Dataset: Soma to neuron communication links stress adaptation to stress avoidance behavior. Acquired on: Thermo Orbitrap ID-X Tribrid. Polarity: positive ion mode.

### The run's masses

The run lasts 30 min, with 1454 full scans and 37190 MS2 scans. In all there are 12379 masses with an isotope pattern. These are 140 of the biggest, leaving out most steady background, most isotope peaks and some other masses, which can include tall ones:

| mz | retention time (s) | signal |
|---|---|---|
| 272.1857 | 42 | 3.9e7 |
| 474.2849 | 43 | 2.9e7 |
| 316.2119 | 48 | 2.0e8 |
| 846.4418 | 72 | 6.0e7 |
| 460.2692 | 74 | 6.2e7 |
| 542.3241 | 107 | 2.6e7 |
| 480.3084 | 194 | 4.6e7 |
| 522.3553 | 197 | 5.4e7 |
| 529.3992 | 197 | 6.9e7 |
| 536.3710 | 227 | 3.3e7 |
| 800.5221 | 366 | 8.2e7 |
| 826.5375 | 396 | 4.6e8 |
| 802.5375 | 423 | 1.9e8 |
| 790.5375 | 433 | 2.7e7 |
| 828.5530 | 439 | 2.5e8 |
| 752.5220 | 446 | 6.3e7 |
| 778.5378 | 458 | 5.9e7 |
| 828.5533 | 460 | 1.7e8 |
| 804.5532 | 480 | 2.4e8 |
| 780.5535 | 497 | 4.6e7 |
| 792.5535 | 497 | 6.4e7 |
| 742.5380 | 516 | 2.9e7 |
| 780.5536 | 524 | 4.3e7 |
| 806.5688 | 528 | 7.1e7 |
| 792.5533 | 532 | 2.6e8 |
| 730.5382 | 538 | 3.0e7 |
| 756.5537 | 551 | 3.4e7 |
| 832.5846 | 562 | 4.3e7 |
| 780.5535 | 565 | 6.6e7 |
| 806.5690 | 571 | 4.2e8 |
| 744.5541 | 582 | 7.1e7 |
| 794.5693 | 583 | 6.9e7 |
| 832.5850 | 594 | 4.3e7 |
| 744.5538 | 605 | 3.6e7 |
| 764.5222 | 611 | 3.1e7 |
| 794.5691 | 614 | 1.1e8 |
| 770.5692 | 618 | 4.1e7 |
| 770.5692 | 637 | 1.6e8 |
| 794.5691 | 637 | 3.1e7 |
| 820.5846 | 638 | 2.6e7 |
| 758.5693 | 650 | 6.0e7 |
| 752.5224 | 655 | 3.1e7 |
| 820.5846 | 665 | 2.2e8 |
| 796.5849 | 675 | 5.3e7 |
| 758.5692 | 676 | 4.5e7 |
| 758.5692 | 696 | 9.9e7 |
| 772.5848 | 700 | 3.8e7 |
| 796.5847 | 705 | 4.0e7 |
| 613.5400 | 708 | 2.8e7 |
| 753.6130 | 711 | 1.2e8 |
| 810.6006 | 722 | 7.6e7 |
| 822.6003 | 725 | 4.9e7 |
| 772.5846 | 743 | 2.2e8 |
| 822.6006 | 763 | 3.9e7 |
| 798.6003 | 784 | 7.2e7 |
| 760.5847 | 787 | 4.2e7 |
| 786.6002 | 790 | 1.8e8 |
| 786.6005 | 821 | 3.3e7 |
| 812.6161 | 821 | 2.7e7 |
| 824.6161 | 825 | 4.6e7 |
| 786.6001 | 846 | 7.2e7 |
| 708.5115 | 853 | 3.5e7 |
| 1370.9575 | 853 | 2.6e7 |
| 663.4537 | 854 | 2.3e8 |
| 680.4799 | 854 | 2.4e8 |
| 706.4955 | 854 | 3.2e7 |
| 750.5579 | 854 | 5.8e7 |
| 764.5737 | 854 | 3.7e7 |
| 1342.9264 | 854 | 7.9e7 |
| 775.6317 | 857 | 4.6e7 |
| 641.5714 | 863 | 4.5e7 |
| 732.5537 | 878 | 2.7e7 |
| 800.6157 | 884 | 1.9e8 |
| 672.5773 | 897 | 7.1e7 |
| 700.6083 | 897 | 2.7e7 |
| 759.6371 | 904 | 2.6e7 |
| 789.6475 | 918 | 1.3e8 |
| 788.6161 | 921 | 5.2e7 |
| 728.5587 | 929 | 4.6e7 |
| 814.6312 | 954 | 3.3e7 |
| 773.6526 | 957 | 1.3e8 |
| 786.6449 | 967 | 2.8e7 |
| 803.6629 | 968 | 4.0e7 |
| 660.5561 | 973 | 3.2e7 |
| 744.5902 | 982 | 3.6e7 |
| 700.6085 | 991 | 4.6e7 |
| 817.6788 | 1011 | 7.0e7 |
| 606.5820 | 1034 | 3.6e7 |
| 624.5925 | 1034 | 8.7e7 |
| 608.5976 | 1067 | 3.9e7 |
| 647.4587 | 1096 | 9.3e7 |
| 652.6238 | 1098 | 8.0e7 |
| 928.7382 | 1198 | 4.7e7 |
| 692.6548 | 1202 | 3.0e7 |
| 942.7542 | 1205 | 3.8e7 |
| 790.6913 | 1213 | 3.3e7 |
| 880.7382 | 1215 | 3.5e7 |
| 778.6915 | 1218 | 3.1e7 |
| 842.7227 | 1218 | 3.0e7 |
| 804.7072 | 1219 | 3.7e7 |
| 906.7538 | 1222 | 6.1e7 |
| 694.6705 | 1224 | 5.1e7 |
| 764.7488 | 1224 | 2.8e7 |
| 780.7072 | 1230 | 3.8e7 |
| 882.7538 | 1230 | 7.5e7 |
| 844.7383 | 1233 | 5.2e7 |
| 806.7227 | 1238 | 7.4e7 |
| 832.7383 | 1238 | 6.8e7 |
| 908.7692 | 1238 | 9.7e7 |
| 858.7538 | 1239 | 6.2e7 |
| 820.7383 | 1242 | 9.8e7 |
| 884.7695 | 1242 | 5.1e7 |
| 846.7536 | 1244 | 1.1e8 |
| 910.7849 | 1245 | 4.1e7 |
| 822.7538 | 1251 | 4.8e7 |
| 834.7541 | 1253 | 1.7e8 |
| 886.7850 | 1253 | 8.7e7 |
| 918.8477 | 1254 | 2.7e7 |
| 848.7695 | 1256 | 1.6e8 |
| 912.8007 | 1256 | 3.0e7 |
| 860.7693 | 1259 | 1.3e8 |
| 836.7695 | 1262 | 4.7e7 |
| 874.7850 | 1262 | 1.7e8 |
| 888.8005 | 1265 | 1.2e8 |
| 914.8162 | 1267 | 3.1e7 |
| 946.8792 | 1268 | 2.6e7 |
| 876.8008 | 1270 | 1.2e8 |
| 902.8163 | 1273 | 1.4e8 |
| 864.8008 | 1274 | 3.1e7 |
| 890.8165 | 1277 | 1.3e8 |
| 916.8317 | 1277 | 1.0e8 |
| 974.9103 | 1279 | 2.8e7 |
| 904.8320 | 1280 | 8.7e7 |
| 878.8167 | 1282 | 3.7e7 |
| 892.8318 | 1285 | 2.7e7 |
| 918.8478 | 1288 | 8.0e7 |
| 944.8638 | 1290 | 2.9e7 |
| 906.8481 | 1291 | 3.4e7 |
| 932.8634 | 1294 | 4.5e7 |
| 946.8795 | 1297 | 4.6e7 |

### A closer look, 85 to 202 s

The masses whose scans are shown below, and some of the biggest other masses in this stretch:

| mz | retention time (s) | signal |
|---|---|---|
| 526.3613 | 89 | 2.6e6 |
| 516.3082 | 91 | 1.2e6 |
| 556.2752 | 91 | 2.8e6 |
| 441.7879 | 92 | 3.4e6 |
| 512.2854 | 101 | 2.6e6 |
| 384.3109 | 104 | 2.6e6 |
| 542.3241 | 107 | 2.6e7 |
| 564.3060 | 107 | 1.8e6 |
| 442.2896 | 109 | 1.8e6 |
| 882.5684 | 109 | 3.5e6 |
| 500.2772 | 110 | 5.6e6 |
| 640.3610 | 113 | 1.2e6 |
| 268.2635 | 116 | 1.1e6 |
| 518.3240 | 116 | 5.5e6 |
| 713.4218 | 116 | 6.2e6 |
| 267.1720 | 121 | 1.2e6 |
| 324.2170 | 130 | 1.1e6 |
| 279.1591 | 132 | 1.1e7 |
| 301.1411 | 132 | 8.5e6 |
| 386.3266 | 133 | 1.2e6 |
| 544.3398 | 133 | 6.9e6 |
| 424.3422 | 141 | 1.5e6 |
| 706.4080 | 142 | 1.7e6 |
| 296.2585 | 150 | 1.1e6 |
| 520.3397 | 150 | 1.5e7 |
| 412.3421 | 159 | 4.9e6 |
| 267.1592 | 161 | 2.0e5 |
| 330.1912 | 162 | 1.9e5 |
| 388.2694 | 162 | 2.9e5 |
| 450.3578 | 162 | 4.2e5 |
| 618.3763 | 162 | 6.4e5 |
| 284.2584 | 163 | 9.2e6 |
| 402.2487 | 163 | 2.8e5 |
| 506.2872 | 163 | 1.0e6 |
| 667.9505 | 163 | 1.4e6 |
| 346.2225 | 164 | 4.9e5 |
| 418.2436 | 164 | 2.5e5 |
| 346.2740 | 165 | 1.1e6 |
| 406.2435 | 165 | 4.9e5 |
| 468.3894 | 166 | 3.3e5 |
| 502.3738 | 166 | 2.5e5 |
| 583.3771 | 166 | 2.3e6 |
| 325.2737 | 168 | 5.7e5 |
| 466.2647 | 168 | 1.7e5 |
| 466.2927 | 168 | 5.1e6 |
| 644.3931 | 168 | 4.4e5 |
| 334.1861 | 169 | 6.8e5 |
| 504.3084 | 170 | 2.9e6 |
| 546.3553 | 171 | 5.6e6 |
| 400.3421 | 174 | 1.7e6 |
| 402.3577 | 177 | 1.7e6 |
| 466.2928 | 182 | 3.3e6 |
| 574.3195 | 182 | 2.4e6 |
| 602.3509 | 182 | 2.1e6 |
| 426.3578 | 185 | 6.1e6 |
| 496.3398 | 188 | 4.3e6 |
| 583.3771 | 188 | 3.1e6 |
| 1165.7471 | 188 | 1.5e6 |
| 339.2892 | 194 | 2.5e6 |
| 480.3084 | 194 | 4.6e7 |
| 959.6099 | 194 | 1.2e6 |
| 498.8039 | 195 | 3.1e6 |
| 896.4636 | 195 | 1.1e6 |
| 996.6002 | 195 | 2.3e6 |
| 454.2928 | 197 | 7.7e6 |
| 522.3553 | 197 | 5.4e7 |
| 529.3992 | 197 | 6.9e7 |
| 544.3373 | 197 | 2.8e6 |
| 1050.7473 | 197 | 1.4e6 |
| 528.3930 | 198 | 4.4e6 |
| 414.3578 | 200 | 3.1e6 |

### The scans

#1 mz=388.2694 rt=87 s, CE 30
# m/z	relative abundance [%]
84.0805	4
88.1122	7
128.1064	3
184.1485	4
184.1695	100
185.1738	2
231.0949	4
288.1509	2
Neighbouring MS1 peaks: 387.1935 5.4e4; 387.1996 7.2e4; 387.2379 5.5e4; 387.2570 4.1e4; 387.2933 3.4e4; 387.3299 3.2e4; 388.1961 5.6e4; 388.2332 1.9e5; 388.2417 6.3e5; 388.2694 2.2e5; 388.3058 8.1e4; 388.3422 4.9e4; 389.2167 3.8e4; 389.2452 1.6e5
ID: Tentative composition C20H38NO6+. This scan alone may not settle the call. Estimated probability 0.75. The spectrum may be mixed.
Peaks: 84.0805: C5H10N+; 88.1122: C5H14N+; 184.1695: C11H22NO+

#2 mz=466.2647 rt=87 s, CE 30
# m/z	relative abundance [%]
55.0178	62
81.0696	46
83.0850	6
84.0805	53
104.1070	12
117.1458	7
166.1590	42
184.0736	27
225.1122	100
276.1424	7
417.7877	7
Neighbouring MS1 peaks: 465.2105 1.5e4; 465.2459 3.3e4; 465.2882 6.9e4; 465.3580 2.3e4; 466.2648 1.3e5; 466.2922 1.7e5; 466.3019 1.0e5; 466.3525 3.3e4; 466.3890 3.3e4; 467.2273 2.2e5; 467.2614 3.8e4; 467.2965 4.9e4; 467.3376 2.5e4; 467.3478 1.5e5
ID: Tentative formulas, best first: C21H40NO10+ 0.90. Under C21H40NO10+: assigned ions: 225.1122 C12H17O4+, 166.1590 C11H20N+, 83.0850 C6H11+, 81.0696 C6H9+, 55.0178 C3H3O+. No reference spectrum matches. The spectrum may be mixed.

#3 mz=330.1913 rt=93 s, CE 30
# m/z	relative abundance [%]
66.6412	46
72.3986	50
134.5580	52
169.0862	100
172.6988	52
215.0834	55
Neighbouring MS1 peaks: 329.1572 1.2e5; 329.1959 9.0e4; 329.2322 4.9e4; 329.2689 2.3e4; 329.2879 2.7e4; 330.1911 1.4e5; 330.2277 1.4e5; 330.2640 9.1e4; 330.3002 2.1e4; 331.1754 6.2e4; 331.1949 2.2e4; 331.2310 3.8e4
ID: Tentative composition C16H28NO6+. This scan alone may not settle the call. Some main peaks are unassigned, so the spectrum may be mixed. The spectrum may be mixed.

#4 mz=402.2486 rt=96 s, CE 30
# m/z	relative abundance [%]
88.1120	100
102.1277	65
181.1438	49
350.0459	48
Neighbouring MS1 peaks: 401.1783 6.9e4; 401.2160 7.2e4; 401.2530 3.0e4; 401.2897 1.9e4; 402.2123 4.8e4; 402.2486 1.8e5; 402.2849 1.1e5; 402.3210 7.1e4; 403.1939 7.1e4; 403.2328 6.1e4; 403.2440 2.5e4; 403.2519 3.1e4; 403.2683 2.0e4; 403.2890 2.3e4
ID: Tentative composition C20H36NO7+. Another ion of the same compound would help confirm this. Estimated probability 0.77. The spectrum may be mixed.
Peaks: 88.1120: C5H14N+; 102.1277: C6H16N+

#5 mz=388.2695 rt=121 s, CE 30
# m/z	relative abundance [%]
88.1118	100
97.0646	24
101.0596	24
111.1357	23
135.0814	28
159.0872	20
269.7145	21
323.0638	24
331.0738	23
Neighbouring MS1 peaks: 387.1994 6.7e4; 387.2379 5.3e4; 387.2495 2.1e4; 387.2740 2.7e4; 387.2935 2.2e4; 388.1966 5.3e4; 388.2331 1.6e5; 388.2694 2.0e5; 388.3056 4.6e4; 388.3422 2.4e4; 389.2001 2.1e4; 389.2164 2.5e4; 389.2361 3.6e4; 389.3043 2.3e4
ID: Tentative composition C20H38NO6+. This scan alone may not settle the call. Estimated probability 0.71. The spectrum may be mixed.
Peaks: 88.1118: C5H14N+; 97.0646: C6H9O+; 101.0596: C5H9O2+

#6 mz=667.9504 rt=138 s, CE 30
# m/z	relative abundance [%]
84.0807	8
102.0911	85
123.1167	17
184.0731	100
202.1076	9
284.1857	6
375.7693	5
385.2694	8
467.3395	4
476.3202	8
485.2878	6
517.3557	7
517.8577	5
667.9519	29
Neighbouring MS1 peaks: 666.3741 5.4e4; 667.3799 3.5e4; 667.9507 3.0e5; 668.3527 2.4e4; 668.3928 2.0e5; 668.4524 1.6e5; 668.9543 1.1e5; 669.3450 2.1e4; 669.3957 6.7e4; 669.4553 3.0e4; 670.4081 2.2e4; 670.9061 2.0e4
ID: Fragments with one fitting formula: 123.1167 C9H15+, 102.0911 C5H12NO+, 84.0807 C5H10N+. No confident formula. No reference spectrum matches. The spectrum may be mixed.

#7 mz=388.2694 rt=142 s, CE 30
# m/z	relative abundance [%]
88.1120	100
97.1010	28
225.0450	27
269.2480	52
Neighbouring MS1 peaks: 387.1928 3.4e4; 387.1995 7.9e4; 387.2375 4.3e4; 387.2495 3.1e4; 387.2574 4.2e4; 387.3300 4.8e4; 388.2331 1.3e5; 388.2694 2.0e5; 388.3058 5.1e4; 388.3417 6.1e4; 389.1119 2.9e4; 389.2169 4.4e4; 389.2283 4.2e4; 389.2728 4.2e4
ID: Tentative composition C20H38NO6+. Estimated probability 0.59. The spectrum may be mixed.
Peaks: 88.1120: C5H14N+; 97.1010: C7H13+

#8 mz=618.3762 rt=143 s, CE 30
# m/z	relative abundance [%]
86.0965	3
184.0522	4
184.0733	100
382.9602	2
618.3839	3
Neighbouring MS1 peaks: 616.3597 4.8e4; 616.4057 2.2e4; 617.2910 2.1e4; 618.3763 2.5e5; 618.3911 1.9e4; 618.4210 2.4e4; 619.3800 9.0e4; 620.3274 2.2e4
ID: Tentative composition C31H57NO9P+.
Peaks: 184.0733: C5H15NO4P+

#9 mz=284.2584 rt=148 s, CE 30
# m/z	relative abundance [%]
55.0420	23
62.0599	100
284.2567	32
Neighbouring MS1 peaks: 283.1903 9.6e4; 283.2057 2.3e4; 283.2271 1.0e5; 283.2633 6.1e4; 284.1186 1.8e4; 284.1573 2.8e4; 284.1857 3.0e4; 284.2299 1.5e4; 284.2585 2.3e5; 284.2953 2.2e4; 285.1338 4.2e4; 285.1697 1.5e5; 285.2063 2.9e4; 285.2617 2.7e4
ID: Composition C17H34NO2+; not identified further. This scan alone may not settle the call. Estimated probability 0.94.
Peaks: 62.0599: C2H8NO+; 284.2567: C17H34NO2+ (precursor)

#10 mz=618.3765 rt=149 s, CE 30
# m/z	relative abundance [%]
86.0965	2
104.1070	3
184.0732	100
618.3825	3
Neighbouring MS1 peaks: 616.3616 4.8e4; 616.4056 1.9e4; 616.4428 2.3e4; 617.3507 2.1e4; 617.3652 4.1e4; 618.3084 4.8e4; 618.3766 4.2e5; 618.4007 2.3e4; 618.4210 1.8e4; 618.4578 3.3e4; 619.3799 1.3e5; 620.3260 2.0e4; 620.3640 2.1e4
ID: Tentative composition C31H57NO9P+.
Peaks: 184.0732: C5H15NO4P+; 618.3825: C31H57NO9P+ (precursor)

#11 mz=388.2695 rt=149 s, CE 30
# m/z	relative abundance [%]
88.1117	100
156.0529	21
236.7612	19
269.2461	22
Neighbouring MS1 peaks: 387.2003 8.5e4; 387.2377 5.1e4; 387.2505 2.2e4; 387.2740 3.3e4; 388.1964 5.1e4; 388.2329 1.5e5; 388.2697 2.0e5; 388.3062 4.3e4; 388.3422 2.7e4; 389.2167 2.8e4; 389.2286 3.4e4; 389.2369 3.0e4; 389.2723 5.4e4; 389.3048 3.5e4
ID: Tentative composition C20H38NO6+. This scan alone may not settle the call. Estimated probability 0.88. The spectrum may be mixed.
Peaks: 88.1117: C5H14N+; 269.2461: C17H33O2+

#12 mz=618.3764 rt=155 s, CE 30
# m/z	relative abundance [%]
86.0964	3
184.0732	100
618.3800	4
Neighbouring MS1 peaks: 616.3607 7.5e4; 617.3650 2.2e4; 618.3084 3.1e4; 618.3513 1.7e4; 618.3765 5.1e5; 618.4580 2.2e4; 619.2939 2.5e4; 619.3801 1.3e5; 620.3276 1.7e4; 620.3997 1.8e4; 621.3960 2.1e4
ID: Tentative composition C31H57NO9P+.
Peaks: 184.0732: C5H15NO4P+; 618.3800: C31H57NO9P+ (precursor)

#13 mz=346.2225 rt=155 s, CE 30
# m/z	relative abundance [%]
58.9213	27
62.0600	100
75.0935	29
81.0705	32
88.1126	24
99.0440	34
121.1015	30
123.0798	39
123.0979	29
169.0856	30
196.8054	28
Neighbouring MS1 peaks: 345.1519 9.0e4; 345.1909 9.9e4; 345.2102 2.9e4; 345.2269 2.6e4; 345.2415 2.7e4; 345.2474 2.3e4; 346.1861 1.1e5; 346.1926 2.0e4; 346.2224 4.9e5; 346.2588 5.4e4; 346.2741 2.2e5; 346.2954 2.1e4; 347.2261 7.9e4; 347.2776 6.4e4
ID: Tentative composition C17H32NO6+. Estimated probability 0.65.
Peaks: 62.0600: C2H8NO+; 81.0705: C6H9+; 88.1126: C5H14N+; 99.0440: C5H7O2+; 121.1015: C9H13+; 123.0798: C8H11O+; 169.0856: C9H13O3+

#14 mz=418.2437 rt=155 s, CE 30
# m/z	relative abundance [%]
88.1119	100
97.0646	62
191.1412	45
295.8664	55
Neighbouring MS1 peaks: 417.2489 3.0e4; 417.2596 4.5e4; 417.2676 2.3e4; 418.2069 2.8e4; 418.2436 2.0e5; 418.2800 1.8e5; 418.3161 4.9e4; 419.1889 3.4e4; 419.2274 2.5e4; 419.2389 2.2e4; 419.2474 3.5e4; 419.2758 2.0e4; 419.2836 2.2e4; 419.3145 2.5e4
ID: Tentative composition C20H36NO8+. This scan alone may not settle the call. Estimated probability 0.89. The spectrum may be mixed.
Peaks: 88.1119: C5H14N+; 97.0646: C6H9O+

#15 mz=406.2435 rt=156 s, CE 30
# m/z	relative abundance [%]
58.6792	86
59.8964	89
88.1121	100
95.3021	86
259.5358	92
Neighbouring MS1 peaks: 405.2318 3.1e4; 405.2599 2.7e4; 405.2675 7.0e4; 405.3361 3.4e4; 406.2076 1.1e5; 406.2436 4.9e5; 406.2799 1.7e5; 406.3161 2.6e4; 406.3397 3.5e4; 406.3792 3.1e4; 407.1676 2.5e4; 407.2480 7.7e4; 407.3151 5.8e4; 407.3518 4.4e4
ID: Tentative composition C19H36NO8+. This scan alone may not settle the call.

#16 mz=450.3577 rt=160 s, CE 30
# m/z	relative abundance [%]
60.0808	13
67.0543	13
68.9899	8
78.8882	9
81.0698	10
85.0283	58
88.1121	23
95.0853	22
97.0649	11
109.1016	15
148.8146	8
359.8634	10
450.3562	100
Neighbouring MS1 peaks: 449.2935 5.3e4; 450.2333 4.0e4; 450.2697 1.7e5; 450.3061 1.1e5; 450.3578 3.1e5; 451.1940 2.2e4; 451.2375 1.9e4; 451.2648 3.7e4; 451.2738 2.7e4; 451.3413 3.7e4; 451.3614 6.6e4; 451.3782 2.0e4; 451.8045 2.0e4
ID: Composition C27H48NO4+; not identified further. Estimated probability 1.00. Likely class: Fatty Acyls.
Peaks: 60.0808: C3H10N+; 67.0543: C5H7+; 81.0698: C6H9+; 85.0283: C4H5O2+; 88.1121: C5H14N+; 95.0853: C7H11+; 97.0649: C6H9O+; 109.1016: C8H13+; 450.3562: C27H48NO4+ (precursor)

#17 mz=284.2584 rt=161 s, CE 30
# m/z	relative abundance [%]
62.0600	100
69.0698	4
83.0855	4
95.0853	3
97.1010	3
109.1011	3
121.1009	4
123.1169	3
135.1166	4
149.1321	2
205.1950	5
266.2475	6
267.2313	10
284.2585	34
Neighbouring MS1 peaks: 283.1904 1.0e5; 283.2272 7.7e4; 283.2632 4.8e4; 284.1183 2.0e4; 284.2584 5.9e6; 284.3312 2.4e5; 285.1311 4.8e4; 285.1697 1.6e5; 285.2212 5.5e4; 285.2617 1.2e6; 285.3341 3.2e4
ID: Level 3: NAE 15:1 | C17H33NO2 | [M+H]+.
Peaks: 62.0600: C2H8NO+; 69.0698: C5H9+; 205.1950: C15H25+; 266.2475: C17H32NO+; 267.2313: C17H31O2+; 284.2585: C17H34NO2+ (precursor)

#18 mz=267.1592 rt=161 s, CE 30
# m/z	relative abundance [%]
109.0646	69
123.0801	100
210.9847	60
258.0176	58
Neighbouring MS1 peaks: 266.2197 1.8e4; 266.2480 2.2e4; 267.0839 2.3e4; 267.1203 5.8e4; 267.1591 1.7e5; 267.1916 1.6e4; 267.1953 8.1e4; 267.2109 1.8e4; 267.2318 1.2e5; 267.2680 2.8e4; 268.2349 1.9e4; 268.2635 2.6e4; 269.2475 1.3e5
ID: Composition C15H23O4+; not identified further. Estimated probability 0.91.
Peaks: 109.0646: C7H9O+; 123.0801: C8H11O+

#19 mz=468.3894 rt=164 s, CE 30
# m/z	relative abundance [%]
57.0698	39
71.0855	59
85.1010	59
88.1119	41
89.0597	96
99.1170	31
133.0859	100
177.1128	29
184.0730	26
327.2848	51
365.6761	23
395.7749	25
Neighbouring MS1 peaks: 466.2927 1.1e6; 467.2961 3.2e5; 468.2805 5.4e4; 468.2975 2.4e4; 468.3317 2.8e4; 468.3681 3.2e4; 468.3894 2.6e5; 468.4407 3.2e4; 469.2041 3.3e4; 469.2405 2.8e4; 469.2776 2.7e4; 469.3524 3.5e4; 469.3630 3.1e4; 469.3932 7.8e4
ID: Composition C24H54NO7+; not identified further. Estimated probability 0.97. Likely class: Organooxygen compounds.
Peaks: 57.0698: C4H9+; 71.0855: C5H11+; 85.1010: C6H13+; 99.1170: C7H15+

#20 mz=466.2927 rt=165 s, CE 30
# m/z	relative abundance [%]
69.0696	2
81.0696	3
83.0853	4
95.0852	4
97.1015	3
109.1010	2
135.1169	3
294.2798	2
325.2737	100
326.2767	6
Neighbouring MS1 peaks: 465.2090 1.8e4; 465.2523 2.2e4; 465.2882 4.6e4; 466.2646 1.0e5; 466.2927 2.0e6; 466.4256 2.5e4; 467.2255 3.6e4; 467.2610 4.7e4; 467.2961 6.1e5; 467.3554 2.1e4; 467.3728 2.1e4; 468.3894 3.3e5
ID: Level 3: LPE 17:1 | C22H44NO7P | [M+H]+.
Peaks: 325.2737: C20H37O3+

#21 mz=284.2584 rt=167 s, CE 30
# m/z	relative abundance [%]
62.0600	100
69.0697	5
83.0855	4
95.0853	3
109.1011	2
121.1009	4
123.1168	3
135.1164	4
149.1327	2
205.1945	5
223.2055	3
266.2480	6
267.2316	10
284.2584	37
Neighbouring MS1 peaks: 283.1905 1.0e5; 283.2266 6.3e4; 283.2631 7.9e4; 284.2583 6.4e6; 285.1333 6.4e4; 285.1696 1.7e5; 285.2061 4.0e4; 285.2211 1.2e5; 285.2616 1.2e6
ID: N-acylethanolamine; NAE 15:1; C17H33NO2; [M+H]+.
Peaks: 62.0600: C2H8NO+; 69.0697: C5H9+; 121.1009: C9H13+; 135.1164: C10H15+; 205.1945: C15H25+; 266.2480: C17H32NO+; 267.2316: C17H31O2+; 284.2584: C17H34NO2+ (precursor)

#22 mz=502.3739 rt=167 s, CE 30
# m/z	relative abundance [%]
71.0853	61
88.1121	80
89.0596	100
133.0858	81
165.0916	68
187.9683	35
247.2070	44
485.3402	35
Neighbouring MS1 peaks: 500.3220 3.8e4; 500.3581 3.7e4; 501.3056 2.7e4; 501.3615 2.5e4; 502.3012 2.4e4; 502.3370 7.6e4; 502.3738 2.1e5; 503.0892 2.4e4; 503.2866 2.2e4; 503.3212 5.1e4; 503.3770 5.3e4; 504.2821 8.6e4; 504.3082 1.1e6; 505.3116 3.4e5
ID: Composition C27H52NO7+; not identified further. Estimated probability 0.99.
Peaks: 71.0853: C5H11+; 165.0916: C10H13O2+

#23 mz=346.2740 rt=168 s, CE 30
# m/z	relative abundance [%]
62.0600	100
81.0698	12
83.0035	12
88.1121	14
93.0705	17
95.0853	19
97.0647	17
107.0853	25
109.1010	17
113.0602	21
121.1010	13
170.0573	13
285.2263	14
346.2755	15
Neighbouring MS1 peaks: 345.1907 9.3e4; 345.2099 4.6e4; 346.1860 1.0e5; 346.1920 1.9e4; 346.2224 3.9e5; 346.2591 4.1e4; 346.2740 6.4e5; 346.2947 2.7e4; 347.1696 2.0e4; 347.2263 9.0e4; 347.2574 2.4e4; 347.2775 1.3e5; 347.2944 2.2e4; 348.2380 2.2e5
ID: [M+H]+ of NAE 20:5, C22H35NO2 (rule-based lipid annotation).
Peaks: 62.0600: C2H8NO+; 81.0698: C6H9+; 88.1121: C5H14N+; 93.0705: C7H9+; 95.0853: C7H11+; 97.0647: C6H9O+; 107.0853: C8H11+; 109.1010: C8H13+; 113.0602: C6H9O2+; 121.1010: C9H13+; 346.2755: C22H36NO2+ (precursor)

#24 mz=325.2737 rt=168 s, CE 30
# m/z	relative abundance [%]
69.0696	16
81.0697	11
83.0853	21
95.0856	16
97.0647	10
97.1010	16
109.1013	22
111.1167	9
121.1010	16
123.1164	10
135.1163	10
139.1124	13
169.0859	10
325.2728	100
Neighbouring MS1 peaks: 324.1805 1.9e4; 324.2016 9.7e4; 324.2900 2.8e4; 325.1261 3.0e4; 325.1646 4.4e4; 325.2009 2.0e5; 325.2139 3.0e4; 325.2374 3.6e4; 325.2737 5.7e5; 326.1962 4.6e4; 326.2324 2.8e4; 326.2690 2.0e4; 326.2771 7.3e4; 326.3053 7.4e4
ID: Elutes with scan 20, whose fragments include this mass, so it may be a piece broken off in the ion source. Without that clue: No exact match. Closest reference: MG 16:1 ([M+H-H2O]+ 311.2581), shifted by +14.0157 (+CH2). Ion formula C20H37O3+. Treat the relationship as a lead only.
Peaks: 69.0696: C5H9+; 81.0697: C6H9+; 83.0853: C6H11+; 95.0856: C7H11+; 97.0647: C6H9O+; 97.1010: C7H13+; 109.1013: C8H13+; 111.1167: C8H15+; 121.1010: C9H13+; 123.1164: C9H15+; 135.1163: C10H15+; 139.1124: C9H15O+; 325.2728: C20H37O3+ (precursor)

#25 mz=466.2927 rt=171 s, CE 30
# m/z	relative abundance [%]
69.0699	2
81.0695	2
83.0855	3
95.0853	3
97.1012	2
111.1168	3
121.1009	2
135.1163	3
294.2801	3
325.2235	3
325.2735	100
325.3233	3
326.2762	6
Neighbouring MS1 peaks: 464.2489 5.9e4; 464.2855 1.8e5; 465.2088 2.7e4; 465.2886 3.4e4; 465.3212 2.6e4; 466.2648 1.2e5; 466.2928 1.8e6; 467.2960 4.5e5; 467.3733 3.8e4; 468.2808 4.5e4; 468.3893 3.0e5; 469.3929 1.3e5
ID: Level 3: LPE 17:1 | C22H44NO7P | [M+H]+.
Peaks: 325.2735: C20H37O3+

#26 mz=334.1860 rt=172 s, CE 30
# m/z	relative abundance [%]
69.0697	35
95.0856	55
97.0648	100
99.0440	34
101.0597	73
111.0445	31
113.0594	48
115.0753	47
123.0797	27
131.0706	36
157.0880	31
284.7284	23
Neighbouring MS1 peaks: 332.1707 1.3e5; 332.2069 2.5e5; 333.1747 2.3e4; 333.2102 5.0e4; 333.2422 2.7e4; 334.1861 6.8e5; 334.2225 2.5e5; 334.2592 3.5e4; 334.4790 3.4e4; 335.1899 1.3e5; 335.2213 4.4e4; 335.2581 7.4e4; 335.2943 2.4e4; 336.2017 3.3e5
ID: Composition C15H28NO7+; not identified further. Estimated probability 0.97.
Peaks: 69.0697: C5H9+; 95.0856: C7H11+; 97.0648: C6H9O+; 99.0440: C5H7O2+; 101.0597: C5H9O2+; 111.0445: C6H7O2+; 113.0594: C6H9O2+; 115.0753: C6H11O2+; 123.0797: C8H11O+; 131.0706: C6H11O3+; 157.0880: C11H11N+•

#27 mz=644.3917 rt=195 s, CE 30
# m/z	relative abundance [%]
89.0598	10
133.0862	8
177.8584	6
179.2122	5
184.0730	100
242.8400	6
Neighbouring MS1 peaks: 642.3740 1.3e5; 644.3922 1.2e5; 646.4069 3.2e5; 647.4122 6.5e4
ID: Tentative composition C33H59NO9P+. Another ion of the same compound would help confirm this. Estimated probability 0.71.
Peaks: 184.0730: C5H15NO4P+

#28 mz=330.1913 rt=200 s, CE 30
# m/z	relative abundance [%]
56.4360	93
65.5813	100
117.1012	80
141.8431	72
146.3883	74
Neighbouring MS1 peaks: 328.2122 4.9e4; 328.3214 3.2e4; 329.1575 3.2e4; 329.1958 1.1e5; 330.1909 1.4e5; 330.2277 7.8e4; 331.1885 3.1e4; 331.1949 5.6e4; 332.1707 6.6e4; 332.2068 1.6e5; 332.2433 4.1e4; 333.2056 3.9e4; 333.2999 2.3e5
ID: Tentative composition C16H28NO6+. This scan alone may not settle the call. Some main peaks are unassigned, so the spectrum may be mixed.

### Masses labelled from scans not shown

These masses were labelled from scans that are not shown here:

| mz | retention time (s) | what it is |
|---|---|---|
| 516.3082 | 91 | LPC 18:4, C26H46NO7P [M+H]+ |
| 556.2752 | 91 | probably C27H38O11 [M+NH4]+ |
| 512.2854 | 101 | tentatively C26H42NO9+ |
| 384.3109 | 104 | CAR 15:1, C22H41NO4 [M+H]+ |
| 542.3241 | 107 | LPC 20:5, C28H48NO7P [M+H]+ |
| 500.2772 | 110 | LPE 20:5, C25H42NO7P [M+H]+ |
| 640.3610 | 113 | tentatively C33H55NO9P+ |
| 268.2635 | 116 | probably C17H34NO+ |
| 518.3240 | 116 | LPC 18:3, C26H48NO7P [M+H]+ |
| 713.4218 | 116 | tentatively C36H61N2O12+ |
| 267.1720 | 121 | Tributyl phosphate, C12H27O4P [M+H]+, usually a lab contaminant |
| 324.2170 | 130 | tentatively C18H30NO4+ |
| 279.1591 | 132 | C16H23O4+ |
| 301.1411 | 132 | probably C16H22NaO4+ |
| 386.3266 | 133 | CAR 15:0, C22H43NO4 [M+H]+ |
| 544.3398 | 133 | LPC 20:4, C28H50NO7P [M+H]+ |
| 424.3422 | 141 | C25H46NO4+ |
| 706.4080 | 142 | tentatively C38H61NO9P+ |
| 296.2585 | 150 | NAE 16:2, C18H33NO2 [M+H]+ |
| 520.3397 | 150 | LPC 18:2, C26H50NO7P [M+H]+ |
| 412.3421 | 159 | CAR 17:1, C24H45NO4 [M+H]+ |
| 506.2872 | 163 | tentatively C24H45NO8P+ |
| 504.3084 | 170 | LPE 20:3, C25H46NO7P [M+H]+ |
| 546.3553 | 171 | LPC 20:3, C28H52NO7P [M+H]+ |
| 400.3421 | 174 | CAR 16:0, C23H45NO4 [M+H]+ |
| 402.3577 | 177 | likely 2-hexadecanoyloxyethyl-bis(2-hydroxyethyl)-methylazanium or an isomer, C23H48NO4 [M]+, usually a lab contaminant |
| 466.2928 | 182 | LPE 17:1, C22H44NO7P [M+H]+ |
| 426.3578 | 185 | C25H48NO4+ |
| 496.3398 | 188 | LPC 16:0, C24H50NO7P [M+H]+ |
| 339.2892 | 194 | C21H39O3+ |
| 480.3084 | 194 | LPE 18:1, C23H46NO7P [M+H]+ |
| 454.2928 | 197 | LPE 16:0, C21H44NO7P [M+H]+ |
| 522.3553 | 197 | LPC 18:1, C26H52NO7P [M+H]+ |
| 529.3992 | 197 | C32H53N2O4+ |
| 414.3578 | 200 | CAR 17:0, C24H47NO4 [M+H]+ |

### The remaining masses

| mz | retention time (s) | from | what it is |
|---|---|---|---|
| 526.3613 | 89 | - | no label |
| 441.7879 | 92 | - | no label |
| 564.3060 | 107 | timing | probably [M+Na]+ of the molecule that gives 542.3241 (LPC 20:5) |
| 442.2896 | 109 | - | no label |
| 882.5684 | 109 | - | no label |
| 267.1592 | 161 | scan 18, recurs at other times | C15H23O4+ (perhaps background, or a peak's tail) |
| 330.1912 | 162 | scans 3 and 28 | tentatively C16H28NO6+ (the spectrum may be mixed) |
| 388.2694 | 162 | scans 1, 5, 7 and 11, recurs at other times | tentatively C20H38NO6+ (the spectrum may be mixed) (perhaps background, or a peak's tail) |
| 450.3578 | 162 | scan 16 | C27H48NO4+ |
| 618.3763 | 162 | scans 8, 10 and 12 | tentatively C31H57NO9P+ |
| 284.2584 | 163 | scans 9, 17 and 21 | NAE 15:1, C17H33NO2 [M+H]+ |
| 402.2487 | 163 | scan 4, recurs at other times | tentatively C20H36NO7+ (the spectrum may be mixed) (perhaps background, or a peak's tail) |
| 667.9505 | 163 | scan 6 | no label |
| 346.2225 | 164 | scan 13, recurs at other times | tentatively C17H32NO6+ (perhaps background, or a peak's tail) |
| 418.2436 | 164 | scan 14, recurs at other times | tentatively C20H36NO8+ (the spectrum may be mixed) (perhaps background, or a peak's tail) |
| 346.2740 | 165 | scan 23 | NAE 20:5, C22H35NO2 [M+H]+ |
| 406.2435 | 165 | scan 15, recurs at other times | tentatively C19H36NO8+ (perhaps background, or a peak's tail) |
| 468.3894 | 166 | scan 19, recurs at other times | C24H54NO7+ (perhaps background, or a peak's tail) |
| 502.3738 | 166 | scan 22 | C27H52NO7+ |
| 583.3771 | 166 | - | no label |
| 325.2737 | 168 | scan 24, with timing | C20H37O3+, probably an in-source fragment of the molecule that gives 466.2927 (LPE 17:1) |
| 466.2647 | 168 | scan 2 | no label |
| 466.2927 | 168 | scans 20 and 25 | LPE 17:1, C22H44NO7P [M+H]+ |
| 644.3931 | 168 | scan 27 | tentatively C33H59NO9P+ |
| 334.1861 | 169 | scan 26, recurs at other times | C15H28NO7+ (perhaps background, or a peak's tail) |
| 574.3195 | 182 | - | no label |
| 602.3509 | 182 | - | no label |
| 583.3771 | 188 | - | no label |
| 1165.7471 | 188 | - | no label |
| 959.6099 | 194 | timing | probably [2M+H]+ of the molecule that gives 480.3084 (LPE 18:1) |
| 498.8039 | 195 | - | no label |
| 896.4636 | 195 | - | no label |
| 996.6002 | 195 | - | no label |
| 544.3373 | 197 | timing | probably [M+Na]+ of the molecule that gives 522.3553 (LPC 18:1) |
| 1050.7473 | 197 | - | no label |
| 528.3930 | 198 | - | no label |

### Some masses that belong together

- At 107 s, 2 masses probably come from one molecule, LPC 20:5 (C28H48NO7P): 542.3241 [M+H]+ and 564.3060 [M+Na]+.
- At 168 s, 2 masses probably come from one molecule, LPE 17:1 (C22H44NO7P): 466.2927 [M+H]+ and 325.2737 fragment.
- At 194 s, 2 masses probably come from one molecule, LPE 18:1 (C23H46NO7P): 480.3084 [M+H]+ and 959.6099 [2M+H]+.
- At 197 s, 2 masses probably come from one molecule, LPC 18:1 (C26H52NO7P): 522.3553 [M+H]+ and 544.3373 [M+Na]+.